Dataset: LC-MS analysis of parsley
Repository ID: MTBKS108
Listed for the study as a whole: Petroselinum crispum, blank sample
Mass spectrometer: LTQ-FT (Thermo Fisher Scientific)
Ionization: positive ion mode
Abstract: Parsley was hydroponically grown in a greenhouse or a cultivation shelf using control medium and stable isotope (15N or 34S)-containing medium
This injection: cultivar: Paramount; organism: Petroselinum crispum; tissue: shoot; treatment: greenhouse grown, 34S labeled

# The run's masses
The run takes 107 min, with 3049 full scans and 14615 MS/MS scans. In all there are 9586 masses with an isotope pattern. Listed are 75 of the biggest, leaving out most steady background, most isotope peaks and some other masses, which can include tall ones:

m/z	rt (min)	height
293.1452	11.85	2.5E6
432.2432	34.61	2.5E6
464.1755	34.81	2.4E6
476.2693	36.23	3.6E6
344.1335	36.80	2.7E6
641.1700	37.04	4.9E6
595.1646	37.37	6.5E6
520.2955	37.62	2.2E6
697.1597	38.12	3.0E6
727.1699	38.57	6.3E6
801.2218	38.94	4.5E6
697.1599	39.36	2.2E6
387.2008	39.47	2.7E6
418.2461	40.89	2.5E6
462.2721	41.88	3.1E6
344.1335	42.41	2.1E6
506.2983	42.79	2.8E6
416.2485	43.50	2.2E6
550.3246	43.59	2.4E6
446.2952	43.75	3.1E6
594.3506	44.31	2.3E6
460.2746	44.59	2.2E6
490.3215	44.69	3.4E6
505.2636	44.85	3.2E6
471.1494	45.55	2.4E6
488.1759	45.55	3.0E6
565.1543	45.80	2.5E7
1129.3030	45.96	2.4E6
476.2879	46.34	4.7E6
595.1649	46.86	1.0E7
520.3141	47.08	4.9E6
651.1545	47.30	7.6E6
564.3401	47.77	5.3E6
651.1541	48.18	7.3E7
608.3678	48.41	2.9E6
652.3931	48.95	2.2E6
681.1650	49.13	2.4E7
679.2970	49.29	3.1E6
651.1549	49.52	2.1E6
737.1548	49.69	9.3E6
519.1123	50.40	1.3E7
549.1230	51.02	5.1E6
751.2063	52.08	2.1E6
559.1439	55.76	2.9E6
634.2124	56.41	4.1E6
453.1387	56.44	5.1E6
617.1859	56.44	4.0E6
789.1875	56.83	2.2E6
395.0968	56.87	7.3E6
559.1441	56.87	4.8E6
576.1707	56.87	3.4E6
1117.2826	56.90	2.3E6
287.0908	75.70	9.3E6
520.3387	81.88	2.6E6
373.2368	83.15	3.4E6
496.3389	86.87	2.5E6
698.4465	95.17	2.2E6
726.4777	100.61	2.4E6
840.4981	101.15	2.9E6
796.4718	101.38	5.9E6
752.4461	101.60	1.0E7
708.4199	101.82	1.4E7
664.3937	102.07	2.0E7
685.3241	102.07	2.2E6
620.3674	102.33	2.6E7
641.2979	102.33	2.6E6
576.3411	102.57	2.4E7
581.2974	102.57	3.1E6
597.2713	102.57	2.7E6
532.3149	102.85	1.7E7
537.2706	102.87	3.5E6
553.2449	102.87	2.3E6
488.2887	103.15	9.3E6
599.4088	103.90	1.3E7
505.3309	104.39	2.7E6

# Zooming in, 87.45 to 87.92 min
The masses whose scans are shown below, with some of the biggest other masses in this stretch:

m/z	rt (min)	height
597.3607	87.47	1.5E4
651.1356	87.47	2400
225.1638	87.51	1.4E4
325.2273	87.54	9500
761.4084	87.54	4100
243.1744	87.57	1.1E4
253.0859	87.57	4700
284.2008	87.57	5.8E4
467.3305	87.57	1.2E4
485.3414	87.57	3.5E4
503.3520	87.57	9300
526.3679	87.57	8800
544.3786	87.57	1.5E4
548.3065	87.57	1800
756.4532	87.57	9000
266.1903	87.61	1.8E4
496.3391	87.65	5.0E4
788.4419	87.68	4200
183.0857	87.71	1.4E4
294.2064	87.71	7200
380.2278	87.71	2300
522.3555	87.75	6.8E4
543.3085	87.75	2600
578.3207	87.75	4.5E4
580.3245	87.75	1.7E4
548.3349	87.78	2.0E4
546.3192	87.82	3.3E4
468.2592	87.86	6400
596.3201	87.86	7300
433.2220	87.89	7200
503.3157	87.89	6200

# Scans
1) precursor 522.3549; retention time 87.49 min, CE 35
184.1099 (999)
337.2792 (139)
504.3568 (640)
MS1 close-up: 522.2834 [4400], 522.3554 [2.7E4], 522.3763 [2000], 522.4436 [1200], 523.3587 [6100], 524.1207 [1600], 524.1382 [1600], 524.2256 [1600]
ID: Tentative composition C26H53NO7P+. (p = 0.72)

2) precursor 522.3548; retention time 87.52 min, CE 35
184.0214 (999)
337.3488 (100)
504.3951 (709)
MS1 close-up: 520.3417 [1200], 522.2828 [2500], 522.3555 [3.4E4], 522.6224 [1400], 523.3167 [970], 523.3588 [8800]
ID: Tentative composition C26H53NO7P+. A better scan would help confirm this. Much of the strong signal is not assigned to this ion.

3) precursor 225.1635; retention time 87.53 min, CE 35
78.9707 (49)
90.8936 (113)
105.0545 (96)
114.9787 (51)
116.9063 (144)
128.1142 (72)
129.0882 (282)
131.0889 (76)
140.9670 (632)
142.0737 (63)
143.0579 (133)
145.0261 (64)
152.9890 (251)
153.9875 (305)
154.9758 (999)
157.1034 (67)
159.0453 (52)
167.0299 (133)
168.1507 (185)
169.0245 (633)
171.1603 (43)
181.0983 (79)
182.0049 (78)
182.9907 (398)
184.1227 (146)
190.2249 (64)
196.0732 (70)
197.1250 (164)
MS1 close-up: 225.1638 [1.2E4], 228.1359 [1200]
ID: No annotation.

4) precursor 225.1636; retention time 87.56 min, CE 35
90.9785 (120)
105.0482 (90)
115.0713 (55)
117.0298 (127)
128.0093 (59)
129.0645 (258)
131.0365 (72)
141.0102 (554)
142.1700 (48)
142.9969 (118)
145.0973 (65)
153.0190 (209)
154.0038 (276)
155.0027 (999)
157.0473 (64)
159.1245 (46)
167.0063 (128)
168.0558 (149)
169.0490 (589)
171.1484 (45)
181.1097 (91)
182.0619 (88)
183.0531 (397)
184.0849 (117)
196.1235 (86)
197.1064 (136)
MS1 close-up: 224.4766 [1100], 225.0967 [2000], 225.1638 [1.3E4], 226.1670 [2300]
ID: No confident match or formula.

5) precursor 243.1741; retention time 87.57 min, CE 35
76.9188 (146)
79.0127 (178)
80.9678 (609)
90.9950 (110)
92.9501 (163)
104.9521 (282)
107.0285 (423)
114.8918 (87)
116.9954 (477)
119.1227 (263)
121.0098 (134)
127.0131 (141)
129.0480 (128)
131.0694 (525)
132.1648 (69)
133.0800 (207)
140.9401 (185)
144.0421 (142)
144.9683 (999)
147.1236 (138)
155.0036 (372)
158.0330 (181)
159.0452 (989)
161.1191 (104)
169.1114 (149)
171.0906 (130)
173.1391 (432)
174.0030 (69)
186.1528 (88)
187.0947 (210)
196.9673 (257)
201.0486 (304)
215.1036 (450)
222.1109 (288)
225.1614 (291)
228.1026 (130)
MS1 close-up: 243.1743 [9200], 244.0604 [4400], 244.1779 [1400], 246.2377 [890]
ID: No confident match or formula.

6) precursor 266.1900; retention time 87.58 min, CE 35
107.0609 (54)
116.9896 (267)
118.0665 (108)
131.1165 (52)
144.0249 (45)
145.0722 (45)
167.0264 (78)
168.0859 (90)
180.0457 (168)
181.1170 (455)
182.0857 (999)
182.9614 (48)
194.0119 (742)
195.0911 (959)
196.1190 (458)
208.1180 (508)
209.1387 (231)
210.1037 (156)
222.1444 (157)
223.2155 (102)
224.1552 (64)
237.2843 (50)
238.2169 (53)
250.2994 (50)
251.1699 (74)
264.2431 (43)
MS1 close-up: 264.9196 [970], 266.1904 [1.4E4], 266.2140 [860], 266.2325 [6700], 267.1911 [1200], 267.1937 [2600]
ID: Tentative composition C19H24N+. Another ion of the same compound would help confirm this. Much of the strong signal is not assigned to this ion.

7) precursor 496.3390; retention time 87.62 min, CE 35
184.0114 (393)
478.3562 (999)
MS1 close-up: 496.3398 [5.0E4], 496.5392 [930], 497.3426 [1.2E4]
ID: Tentative composition C24H51NO7P+. A better scan would help confirm this. Much of the strong signal is not assigned to this ion.

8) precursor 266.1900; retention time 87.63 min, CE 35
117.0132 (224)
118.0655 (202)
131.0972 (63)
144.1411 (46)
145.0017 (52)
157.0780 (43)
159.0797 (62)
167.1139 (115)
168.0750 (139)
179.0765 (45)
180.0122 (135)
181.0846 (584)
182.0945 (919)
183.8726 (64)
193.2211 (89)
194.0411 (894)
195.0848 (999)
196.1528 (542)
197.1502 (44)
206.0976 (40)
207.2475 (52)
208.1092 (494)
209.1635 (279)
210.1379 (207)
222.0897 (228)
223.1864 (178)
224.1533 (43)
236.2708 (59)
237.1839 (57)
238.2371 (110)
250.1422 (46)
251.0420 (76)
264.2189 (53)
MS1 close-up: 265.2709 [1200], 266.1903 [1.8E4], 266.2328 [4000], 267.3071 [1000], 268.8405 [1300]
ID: Tentative composition C19H24N+. Another ion of the same compound would help confirm this. Much of the strong signal is not assigned to this ion.

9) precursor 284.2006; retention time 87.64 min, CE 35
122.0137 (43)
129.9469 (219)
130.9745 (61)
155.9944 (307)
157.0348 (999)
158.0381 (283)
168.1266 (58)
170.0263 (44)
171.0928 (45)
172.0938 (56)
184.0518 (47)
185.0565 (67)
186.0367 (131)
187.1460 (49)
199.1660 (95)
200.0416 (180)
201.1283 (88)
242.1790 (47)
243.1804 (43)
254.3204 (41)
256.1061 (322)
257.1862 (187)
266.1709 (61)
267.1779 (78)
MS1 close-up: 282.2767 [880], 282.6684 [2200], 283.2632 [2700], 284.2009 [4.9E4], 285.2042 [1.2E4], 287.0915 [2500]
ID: Ion formula C19H26NO+; adduct and structure open. A better scan would help confirm this. Much of the strong signal is not assigned to this ion.

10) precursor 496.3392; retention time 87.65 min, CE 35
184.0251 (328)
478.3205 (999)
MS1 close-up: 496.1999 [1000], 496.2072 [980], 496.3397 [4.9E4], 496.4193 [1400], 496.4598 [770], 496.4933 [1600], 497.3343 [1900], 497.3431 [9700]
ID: Ion formula C24H51NO7P+; adduct and structure open. A better scan would help confirm this. Much of the strong signal is not assigned to this ion.

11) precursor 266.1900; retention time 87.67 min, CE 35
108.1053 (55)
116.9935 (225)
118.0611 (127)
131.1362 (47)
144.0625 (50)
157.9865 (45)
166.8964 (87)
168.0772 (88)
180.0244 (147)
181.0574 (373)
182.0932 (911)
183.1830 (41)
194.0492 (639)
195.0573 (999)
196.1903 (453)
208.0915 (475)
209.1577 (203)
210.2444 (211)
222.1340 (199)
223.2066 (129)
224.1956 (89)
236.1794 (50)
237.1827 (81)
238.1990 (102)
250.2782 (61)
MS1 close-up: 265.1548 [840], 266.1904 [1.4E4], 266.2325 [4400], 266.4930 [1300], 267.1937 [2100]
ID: Tentative composition C19H24N+. Another ion of the same compound would help confirm this. Much of the strong signal is not assigned to this ion.

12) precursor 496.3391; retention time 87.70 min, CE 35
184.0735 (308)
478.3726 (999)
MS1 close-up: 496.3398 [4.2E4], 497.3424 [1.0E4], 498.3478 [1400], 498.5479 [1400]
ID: Ion formula C24H51NO7P+; adduct and structure open. A better scan would help confirm this. Much of the strong signal is not assigned to this ion.

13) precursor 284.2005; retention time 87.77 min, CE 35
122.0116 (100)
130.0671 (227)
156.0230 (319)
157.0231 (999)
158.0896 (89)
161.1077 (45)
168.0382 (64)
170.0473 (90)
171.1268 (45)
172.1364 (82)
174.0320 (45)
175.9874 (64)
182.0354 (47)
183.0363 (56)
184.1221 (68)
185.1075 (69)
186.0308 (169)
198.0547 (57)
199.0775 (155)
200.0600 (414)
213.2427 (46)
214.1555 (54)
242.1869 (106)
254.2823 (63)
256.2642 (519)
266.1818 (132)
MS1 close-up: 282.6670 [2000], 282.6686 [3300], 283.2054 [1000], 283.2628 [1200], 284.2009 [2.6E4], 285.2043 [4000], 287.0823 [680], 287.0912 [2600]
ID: Ion formula C19H26NO+; adduct and structure open. A better scan would help confirm this. Much of the strong signal is not assigned to this ion.

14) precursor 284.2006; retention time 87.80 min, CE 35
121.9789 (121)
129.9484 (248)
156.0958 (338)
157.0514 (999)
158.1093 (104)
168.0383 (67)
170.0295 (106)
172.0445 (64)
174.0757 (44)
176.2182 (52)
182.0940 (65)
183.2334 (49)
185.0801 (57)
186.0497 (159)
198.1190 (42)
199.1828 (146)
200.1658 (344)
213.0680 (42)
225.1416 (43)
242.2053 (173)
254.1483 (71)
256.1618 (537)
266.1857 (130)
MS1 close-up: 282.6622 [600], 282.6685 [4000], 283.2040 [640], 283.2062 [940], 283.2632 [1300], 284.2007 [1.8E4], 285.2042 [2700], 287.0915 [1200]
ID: Ion formula C19H26NO+; adduct and structure open. A better scan would help confirm this. Much of the strong signal is not assigned to this ion.

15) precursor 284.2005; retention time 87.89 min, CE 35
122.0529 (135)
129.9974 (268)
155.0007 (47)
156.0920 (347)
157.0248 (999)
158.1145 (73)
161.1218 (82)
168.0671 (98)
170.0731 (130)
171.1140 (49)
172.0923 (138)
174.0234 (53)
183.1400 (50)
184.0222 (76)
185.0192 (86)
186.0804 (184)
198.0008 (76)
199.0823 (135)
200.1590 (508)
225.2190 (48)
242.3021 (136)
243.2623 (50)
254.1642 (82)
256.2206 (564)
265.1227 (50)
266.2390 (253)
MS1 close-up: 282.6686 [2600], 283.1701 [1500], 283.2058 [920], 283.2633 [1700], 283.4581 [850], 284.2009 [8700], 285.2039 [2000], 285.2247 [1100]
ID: Ion formula C19H26NO+; adduct and structure open. A better scan would help confirm this. Much of the strong signal is not assigned to this ion.

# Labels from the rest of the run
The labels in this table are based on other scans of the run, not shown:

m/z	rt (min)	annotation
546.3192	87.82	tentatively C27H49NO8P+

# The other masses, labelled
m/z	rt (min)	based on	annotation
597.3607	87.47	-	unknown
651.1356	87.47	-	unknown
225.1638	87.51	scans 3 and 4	unknown
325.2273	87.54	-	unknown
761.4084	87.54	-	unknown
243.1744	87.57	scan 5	unknown
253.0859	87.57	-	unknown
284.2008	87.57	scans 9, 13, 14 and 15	probably C19H26NO+ (the spectrum may be mixed)
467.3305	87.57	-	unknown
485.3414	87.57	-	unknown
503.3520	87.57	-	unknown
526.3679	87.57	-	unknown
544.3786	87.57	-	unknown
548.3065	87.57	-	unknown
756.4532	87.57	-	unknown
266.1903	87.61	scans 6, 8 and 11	tentatively C19H24N+ (the spectrum may be mixed)
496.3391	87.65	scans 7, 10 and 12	tentatively C24H51NO7P+ (the spectrum may be mixed)
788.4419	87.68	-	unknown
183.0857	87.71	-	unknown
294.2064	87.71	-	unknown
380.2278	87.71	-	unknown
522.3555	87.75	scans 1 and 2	tentatively C26H53NO7P+
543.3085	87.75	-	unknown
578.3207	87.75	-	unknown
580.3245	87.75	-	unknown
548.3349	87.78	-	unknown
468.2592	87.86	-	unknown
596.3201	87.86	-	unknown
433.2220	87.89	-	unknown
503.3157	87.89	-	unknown